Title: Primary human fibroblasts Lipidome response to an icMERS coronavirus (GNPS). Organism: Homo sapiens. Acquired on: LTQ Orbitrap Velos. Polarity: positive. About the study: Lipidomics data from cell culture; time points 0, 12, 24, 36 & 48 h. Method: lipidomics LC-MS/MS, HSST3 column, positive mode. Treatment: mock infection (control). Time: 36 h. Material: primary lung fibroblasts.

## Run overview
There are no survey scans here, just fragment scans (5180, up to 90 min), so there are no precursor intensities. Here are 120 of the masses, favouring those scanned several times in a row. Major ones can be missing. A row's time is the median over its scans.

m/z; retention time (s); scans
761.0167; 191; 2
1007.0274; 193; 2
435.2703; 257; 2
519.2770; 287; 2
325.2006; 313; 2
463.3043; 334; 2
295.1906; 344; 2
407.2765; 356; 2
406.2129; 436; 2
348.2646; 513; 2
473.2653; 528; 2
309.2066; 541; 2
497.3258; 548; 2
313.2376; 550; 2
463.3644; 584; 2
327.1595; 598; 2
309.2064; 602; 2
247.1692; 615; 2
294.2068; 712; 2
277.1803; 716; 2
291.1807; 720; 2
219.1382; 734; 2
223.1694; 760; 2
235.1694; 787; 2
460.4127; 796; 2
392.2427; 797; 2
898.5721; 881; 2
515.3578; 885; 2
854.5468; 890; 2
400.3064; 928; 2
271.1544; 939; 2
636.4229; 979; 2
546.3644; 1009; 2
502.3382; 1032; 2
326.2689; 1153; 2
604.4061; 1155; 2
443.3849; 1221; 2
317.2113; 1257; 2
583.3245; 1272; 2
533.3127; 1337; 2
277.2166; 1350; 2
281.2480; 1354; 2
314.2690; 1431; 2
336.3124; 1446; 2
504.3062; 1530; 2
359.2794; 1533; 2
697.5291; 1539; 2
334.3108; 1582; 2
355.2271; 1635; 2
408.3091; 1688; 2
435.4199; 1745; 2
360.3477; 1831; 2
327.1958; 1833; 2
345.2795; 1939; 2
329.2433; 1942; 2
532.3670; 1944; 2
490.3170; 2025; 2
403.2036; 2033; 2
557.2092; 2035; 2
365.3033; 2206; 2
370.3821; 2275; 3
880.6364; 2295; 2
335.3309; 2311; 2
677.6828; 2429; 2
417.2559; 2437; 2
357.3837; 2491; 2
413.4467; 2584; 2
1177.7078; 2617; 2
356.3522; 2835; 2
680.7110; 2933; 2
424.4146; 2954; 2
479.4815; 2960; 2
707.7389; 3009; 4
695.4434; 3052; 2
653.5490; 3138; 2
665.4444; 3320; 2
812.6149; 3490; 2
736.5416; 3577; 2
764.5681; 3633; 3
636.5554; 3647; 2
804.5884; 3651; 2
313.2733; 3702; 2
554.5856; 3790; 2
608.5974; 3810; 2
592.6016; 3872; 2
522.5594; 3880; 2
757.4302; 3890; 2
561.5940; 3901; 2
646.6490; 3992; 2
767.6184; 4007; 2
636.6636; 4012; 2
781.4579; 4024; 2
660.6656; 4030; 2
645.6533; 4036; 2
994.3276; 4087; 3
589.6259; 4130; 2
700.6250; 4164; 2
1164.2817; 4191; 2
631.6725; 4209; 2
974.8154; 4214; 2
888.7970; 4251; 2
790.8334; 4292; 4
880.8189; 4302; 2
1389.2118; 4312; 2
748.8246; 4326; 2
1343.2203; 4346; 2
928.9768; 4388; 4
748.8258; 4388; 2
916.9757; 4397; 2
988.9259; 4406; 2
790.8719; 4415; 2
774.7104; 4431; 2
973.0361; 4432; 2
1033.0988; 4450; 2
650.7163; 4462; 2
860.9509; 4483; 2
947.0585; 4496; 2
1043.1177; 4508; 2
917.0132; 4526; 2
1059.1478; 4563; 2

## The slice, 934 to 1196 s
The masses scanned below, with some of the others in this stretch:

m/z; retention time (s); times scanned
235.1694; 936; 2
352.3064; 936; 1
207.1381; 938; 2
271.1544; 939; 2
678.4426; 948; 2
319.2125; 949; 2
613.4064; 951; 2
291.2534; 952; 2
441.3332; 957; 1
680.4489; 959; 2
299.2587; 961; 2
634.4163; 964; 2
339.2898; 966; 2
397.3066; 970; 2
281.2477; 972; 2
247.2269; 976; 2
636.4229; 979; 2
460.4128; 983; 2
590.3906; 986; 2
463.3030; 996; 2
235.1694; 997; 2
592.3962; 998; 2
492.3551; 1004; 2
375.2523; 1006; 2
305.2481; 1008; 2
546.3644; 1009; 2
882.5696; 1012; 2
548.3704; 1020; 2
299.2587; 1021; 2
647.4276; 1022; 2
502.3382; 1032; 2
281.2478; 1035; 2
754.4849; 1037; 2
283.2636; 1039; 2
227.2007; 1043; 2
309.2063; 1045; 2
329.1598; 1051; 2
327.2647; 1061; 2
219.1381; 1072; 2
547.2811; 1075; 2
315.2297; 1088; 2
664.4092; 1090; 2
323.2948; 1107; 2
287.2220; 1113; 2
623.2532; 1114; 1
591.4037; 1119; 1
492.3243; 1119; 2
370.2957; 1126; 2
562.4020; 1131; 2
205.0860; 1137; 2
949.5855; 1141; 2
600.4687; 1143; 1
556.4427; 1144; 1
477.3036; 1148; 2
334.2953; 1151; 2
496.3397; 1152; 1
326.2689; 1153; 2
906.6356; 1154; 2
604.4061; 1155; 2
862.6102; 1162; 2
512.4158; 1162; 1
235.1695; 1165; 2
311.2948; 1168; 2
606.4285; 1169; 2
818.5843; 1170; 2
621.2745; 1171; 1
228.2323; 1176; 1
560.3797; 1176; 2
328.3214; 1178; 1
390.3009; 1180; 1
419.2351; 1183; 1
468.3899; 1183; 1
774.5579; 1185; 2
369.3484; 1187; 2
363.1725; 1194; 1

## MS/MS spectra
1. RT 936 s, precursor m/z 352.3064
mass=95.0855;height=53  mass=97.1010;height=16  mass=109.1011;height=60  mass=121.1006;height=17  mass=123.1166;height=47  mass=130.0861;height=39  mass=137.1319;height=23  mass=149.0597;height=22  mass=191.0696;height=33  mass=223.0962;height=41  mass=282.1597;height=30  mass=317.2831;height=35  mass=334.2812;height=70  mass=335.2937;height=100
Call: Low-mass fragments fit 137.1319 C10H17+, 123.1166 C9H15+, 121.1006 C9H13+, 109.1011 C8H13+, 97.1010 C7H13+, 95.0855 C7H11+.

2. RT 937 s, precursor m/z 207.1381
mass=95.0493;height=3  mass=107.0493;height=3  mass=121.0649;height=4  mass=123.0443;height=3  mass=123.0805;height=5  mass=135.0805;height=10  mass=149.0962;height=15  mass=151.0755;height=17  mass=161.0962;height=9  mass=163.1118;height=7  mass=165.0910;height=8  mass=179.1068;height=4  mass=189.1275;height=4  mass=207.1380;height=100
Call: Ion C13H19O2+, likely [M+H]+ of C13H18O2; structure open.
Peak assignments:
  m/z 95.0493 C6H7O+
  m/z 107.0493 C7H7O+
  m/z 121.0649 C8H9O+ loss of C5H10O
  m/z 123.0443 C7H7O2+ loss of C6H12
  m/z 123.0805 C8H11O+ loss of C5H8O
  m/z 135.0805 C9H11O+ loss of C4H8O
  m/z 149.0962 C10H13O+ loss of C3H6O
  m/z 151.0755 C9H11O2+ loss of C4H8
  m/z 161.0962 C11H13O+ loss of C2H6O
  m/z 163.1118 C11H15O+ loss of C2H4O
  m/z 165.0910 C10H13O2+ loss of C3H6
  m/z 179.1068 C11H15O2+ loss of C2H4
  m/z 189.1275 C13H17O+ loss of H2O
  m/z 207.1380 C13H19O2+ precursor

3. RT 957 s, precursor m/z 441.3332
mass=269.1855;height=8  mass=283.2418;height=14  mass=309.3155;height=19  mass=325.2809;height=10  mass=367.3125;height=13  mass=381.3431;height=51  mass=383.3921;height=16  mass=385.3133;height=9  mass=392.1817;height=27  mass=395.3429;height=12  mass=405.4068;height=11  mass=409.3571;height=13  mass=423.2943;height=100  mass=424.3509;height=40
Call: Best ion formula, uncertain: C24H45N2O5+. This ion alone may not settle the call.

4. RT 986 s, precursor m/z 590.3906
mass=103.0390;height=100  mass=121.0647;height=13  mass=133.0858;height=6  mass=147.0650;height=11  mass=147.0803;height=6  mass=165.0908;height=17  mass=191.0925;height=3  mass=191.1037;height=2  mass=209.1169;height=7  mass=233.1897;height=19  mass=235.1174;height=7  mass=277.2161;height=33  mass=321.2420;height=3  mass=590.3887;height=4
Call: Ion C30H56NO10+, likely [M+NH4]+ of C30H52O10; structure open. Class: Benzene and substituted derivatives.
Possible structures for C30H52O10 [M+NH4]+ (probability):
  CC(C)(C)CC(C)(C)c1ccc(OCCOCCOCCOCCOCCOCCOCCOCC(=O)O)cc1 (in silico): 0.20
  CCCCCCCCc1ccc(OCCOCCOCCOCCOCCOCCOCCOCC(=O)O)cc1: 0.08
  something else: 0.72
Peak assignments:
  m/z 103.0390 C4H7O3+
  m/z 121.0647 C8H9O+
  m/z 133.0858 C6H13O3+
  m/z 147.0650 C6H11O4+
  m/z 147.0803 C10H11O+
  m/z 165.0908 C10H13O2+
  m/z 209.1169 C12H17O3+
  m/z 233.1897 C16H25O+
  m/z 235.1174 C10H19O6+
  m/z 277.2161 C18H29O2+
  m/z 590.3887 C30H56NO10+ precursor

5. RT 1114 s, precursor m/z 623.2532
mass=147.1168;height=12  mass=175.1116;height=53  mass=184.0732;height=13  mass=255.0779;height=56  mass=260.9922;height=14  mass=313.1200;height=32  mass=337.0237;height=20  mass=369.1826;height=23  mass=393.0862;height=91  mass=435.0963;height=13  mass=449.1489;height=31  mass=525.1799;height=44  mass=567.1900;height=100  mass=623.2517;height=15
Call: Neutral losses: C4H8 to 567.1900. Low-mass fragments fit 147.1168 C11H15+.

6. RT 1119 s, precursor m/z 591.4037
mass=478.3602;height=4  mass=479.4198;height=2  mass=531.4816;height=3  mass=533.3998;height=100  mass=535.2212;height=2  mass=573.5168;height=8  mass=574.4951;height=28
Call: Ranked ion formulas (unconfirmed): C31H60O8P+, score 0.10.

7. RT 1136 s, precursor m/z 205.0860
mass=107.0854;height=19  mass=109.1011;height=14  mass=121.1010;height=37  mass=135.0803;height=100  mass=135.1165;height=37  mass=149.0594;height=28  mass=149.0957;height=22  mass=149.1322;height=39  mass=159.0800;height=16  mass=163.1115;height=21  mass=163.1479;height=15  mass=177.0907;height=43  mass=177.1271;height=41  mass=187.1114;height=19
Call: The ion is C12H13O3+.
Peak assignments:
  m/z 107.0854 C8H11+ loss of C4H2O3
  m/z 121.1010 C9H13+ loss of C3O3
  m/z 135.0803 C9H11O+ loss of C3H2O2
  m/z 149.0594 C9H9O2+ loss of C3H4O
  m/z 149.0957 C10H13O+ loss of C2O2
  m/z 159.0800 C11H11O+ loss of CH2O2
  m/z 177.0907 C11H13O2+ loss of CO

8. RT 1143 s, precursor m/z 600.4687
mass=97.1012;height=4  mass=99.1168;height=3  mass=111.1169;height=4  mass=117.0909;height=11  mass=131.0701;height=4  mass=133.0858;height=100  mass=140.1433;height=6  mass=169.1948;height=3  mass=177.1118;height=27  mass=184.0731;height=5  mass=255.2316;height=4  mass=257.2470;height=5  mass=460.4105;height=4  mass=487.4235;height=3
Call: [M+NH4]+ of C30H62O10: Polidocanol, CCCCCCCCCCCCOCCOCCOCCOCCOCCOCCOCCOCCOCCO, or an isomer much like it.
Possible structures for C30H62O10 [M+NH4]+ (probability):
  Polidocanol, CCCCCCCCCCCCOCCOCCOCCOCCOCCOCCOCCOCCOCCO: 0.44
  something else: 0.56
Peak assignments:
  m/z 97.1012 C7H13+
  m/z 111.1169 C8H15+
  m/z 117.0909 C6H13O2+
  m/z 133.0858 C6H13O3+
  m/z 177.1118 C8H17O4+
  m/z 257.2470 C16H33O2+

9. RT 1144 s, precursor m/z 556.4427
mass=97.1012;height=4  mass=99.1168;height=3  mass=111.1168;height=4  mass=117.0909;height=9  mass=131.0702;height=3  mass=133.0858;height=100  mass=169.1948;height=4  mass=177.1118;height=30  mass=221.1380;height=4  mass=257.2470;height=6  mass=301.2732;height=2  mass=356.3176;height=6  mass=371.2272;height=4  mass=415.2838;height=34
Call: Likely Octaethylene glycol monododecyl ether, CCCCCCCCCCCCOCCOCCOCCOCCOCCOCCOCCOCCO or a close isomer (C28H58O9, [M+NH4]+).
Peak assignments:
  m/z 97.1012 C7H13+
  m/z 111.1168 C8H15+
  m/z 117.0909 C6H13O2+
  m/z 133.0858 C6H13O3+
  m/z 177.1118 C8H17O4+
  m/z 257.2470 C16H33O2+
  m/z 371.2272 C16H35O9+

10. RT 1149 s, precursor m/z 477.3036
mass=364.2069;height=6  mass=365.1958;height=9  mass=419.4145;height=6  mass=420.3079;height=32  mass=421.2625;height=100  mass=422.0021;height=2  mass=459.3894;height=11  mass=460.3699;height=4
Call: Best ion formula, uncertain: C28H44O4P+. What was isolated is the M+2 isotope of that ion.

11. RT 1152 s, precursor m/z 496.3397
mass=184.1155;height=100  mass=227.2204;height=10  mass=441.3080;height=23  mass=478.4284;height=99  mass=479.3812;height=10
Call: The ion is C24H51NO7P+. A better scan would help confirm this. Much of the strong signal is not assigned to this ion.

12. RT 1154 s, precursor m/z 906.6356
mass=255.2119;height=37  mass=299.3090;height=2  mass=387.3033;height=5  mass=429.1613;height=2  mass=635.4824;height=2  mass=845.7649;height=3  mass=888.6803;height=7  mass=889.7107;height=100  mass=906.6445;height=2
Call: Best ion formula, uncertain: C44H92NO17+. A better scan would help confirm this. Much of the strong signal is not assigned to this ion.

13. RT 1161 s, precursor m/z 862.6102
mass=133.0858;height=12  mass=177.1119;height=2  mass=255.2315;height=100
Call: Tentatively CCCCCCCCCCCCCC(=O)OCCOCCOCCOCCOCCOCCOCCOCCOCCOCCOCCOCCOCCOCCO or a related isomer (C42H84O16, [M+NH4]+).
Possible structures for C42H84O16 [M+NH4]+ (probability):
  CCCCCCCCCCCCCC(=O)OCCOCCOCCOCCOCCOCCOCCOCCOCCOCCOCCOCCOCCOCCO: 0.48
  something else: 0.52
Peak assignments:
  m/z 133.0858 C6H13O3+
  m/z 255.2315 C16H31O2+

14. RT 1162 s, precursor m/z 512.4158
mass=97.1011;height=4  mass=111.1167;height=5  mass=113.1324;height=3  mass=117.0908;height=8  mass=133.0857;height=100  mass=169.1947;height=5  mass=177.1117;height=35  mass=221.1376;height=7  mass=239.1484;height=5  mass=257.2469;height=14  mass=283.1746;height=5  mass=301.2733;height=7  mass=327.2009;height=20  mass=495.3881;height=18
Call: Tentatively Dodecylheptaglycol, CCCCCCCCCCCCOCCOCCOCCOCCOCCOCCOCCO or a related isomer (C26H54O8, [M+NH4]+).
Peak assignments:
  m/z 97.1011 C7H13+
  m/z 111.1167 C8H15+
  m/z 117.0908 C6H13O2+
  m/z 133.0857 C6H13O3+
  m/z 169.1947 C12H25+
  m/z 177.1117 C8H17O4+
  m/z 221.1376 C10H21O5+
  m/z 239.1484 C10H23O6+
  m/z 257.2469 C16H33O2+
  m/z 283.1746 C12H27O7+
  m/z 327.2009 C14H31O8+
  m/z 495.3881 C26H55O8+ loss of NH3

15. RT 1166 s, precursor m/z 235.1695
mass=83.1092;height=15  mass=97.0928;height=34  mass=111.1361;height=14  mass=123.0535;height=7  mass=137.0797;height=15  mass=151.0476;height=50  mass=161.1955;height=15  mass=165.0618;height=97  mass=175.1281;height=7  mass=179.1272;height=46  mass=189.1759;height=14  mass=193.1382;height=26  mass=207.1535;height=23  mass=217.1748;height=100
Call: The ion is C15H23O2+. A better scan would help confirm this. Much of the strong signal is not assigned to this ion.

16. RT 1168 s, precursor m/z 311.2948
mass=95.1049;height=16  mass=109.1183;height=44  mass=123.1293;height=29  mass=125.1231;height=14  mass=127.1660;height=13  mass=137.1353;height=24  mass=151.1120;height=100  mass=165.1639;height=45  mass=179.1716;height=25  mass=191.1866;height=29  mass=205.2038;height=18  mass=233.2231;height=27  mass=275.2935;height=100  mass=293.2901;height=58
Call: Ion C20H39O2+, likely [M+H]+ of C20H38O2; structure open. Much of the strong signal is not assigned to this ion.

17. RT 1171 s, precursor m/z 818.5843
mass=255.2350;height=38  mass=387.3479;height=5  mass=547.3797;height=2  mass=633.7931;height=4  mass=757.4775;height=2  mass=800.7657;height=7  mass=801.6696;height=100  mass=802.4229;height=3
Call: The ion is C40H84NO15+. A better scan would help confirm this. Much of the strong signal is not assigned to this ion.

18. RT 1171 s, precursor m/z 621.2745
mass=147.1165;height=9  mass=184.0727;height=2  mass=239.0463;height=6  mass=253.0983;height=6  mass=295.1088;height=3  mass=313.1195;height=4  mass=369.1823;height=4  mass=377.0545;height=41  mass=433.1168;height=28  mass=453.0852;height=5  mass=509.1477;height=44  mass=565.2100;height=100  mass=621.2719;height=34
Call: Neutral losses: C4H8 to 565.2100. Low-mass fragments fit 147.1165 C11H15+.

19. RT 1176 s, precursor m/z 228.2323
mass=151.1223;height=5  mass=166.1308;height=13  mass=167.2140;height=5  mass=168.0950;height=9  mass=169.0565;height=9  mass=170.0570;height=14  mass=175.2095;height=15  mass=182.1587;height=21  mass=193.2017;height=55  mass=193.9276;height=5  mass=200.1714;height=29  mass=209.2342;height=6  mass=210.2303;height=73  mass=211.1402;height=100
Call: Best ion formula, uncertain: C14H30NO+. A better scan would help confirm this.

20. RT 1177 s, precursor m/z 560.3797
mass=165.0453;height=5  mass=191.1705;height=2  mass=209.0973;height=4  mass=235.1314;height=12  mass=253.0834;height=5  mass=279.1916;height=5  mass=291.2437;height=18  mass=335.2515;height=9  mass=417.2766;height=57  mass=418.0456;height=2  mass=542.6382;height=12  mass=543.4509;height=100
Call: Best ion formula, uncertain: C29H54NO9+. A better scan would help confirm this. Much of the strong signal is not assigned to this ion.

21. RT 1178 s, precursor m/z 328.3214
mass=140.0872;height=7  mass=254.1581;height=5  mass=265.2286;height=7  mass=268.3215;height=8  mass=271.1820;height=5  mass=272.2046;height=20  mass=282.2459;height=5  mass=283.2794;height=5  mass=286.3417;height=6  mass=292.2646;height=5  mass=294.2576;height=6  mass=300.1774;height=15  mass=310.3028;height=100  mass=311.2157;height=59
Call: Best ion formula, uncertain: C20H42NO2+.

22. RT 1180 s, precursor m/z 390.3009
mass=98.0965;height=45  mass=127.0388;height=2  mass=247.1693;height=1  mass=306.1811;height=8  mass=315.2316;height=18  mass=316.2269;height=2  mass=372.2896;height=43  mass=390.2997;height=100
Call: Ion C24H40NO3+, likely [M+H]+ of C24H39NO3; structure open.
Peak assignments:
  m/z 98.0965 C6H12N+
  m/z 315.2316 C21H31O2+ loss of C3H9NO
  m/z 316.2269 C20H30NO2+ loss of C4H10O
  m/z 372.2896 C24H38NO2+ loss of H2O
  m/z 390.2997 C24H40NO3+ precursor

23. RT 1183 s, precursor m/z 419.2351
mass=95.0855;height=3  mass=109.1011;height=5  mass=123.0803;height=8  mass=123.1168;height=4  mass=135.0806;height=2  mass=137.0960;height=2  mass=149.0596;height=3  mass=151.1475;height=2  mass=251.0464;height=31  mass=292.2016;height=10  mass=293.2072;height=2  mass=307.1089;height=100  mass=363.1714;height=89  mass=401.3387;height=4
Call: Ion C24H36O4P+, likely [M+H]+ of C24H35O4P; structure open. Class: Organic phosphoric acids and derivatives.
Peak assignments:
  m/z 109.1011 C8H13+
  m/z 123.0803 C8H11O+
  m/z 123.1168 C9H15+
  m/z 251.0464 C12H12O4P+
  m/z 307.1089 C16H20O4P+
  m/z 363.1714 C20H28O4P+ loss of C4H8

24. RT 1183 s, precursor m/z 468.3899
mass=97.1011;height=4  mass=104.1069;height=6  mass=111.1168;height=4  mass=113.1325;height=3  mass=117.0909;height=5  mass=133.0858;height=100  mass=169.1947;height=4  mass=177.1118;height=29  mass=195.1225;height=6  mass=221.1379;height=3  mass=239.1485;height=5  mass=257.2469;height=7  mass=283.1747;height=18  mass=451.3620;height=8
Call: Tentatively Hexaethylene glycol monododecyl ether, CCCCCCCCCCCCOCCOCCOCCOCCOCCOCCO or a related isomer (C24H50O7, [M+NH4]+).
Possible structures for C24H50O7 [M+NH4]+ (probability):
  Hexaethylene glycol monododecyl ether, CCCCCCCCCCCCOCCOCCOCCOCCOCCOCCO: 0.34
  something else: 0.66
Peak assignments:
  m/z 97.1011 C7H13+
  m/z 111.1168 C8H15+
  m/z 117.0909 C6H13O2+
  m/z 195.1225 C8H19O5+
  m/z 239.1485 C10H23O6+
  m/z 257.2469 C16H33O2+
  m/z 283.1747 C12H27O7+
  m/z 451.3620 C24H51O7+ loss of NH3

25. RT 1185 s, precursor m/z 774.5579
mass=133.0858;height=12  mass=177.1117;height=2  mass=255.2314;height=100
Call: Tentatively CCCCCCCCCCCCCC(=O)OCCOCCOCCOCCOCCOCCOCCOCCOCCOCCOCCOCCO or a related isomer (C38H76O14, [M+NH4]+).
Possible structures for C38H76O14 [M+NH4]+ (probability):
  CCCCCCCCCCCCCC(=O)OCCOCCOCCOCCOCCOCCOCCOCCOCCOCCOCCOCCO: 0.33
  something else: 0.67
Peak assignments:
  m/z 133.0858 C6H13O3+
  m/z 255.2314 C16H31O2+

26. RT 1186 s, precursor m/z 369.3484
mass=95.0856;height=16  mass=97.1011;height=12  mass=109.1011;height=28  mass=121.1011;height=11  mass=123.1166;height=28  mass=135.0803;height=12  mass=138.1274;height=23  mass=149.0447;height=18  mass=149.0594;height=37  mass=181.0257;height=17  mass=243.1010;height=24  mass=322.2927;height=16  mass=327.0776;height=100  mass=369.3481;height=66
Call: Low-mass fragments fit 138.1274 C9H16N+, 123.1166 C9H15+, 121.1011 C9H13+, 109.1011 C8H13+, 97.1011 C7H13+, 95.0856 C7H11+.

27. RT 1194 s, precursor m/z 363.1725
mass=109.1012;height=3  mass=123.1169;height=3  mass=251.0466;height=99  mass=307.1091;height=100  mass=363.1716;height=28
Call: Ion C20H28O4P+, likely [M+H]+ of C20H27O4P; structure open. Class: Organic phosphoric acids and derivatives.
Possible structures for C20H27O4P [M+H]+ (probability):
  bis(4-tert-butylphenyl) hydrogen phosphate, CC(C)(C)c1ccc(OP(=O)(O)Oc2ccc(C(C)(C)C)cc2)cc1: 0.28
  bis(2-tert-butylphenyl) hydrogen phosphate, CC(C)(C)c1ccccc1OP(=O)(O)Oc1ccccc1C(C)(C)C: 0.08
  something else: 0.64
Peak assignments:
  m/z 251.0466 C12H12O4P+
  m/z 307.1091 C16H20O4P+ loss of C4H8
  m/z 363.1716 C20H28O4P+ precursor

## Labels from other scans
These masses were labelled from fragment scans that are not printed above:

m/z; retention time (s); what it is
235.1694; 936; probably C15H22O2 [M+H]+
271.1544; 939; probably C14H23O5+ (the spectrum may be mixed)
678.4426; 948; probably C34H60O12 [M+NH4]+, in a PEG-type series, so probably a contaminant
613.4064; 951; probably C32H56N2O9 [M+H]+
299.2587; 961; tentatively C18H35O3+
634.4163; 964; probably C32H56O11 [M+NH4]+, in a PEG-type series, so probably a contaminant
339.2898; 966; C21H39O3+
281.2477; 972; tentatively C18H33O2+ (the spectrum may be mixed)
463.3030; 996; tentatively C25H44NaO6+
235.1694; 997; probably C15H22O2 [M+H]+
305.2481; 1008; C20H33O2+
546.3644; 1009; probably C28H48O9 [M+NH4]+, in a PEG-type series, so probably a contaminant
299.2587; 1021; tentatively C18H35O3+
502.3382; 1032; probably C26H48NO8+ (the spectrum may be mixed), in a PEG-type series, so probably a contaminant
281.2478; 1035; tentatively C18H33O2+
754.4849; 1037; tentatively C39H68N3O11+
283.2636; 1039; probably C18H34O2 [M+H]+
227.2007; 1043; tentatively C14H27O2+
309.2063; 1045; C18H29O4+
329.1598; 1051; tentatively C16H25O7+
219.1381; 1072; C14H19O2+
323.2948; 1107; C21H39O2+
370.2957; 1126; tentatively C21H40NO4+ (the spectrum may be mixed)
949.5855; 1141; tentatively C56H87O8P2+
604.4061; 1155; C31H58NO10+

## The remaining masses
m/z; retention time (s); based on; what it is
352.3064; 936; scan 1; unassigned
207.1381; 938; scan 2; probably C13H18O2 [M+H]+
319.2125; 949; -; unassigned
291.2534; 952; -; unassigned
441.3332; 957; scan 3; tentatively C24H45N2O5+
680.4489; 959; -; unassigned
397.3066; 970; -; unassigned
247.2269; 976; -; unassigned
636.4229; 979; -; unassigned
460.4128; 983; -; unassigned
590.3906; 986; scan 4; probably C30H52O10 [M+NH4]+, in a PEG-type series, so probably a contaminant
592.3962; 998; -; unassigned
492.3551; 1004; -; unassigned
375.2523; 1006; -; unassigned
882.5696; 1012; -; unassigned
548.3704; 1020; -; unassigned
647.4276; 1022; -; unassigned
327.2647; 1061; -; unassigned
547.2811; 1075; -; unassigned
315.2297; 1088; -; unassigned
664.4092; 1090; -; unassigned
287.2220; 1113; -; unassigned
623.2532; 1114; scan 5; unassigned
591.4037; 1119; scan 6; unassigned
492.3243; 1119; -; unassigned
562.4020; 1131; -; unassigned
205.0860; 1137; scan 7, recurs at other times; C12H13O3+ (perhaps background, or a peak's tail)
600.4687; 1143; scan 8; Polidocanol or an isomer, C30H62O10 [M+NH4]+, usually a lab contaminant
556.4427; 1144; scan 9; likely Octaethylene glycol monododecyl ether or an isomer, C28H58O9 [M+NH4]+, usually a lab contaminant
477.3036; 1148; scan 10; perhaps an isotope peak of C28H44O4P+
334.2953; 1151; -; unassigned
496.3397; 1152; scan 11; probably C24H51NO7P+ (the spectrum may be mixed)
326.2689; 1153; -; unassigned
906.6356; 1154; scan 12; tentatively C44H92NO17+ (the spectrum may be mixed)
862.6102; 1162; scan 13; tentatively CCCCCCCCCCCCCC(=O)OCCOCCOCCOCCOCCOCCOCCOCCOCCOCCOCCOCCOCCOCCO or an isomer, C42H84O16 [M+NH4]+, usually a lab contaminant
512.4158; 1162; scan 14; tentatively Dodecylheptaglycol or an isomer, C26H54O8 [M+NH4]+, usually a lab contaminant
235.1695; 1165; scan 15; probably C15H23O2+ (the spectrum may be mixed)
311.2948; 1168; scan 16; probably C20H38O2 [M+H]+ (the spectrum may be mixed)
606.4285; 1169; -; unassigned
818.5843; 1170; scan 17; probably C40H84NO15+ (the spectrum may be mixed)
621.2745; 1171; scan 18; unassigned
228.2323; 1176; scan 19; tentatively C14H30NO+
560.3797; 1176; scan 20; tentatively C29H54NO9+ (the spectrum may be mixed)
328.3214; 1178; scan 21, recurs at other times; tentatively C20H42NO2+ (perhaps background, or a peak's tail)
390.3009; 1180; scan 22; probably C24H39NO3 [M+H]+
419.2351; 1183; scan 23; probably C24H35O4P [M+H]+
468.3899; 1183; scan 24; tentatively Hexaethylene glycol monododecyl ether or an isomer, C24H50O7 [M+NH4]+, usually a lab contaminant
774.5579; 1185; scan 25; tentatively CCCCCCCCCCCCCC(=O)OCCOCCOCCOCCOCCOCCOCCOCCOCCOCCOCCOCCO or an isomer, C38H76O14 [M+NH4]+, usually a lab contaminant
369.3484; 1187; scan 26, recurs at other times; unassigned (perhaps background, or a peak's tail)
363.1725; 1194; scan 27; probably C20H27O4P [M+H]+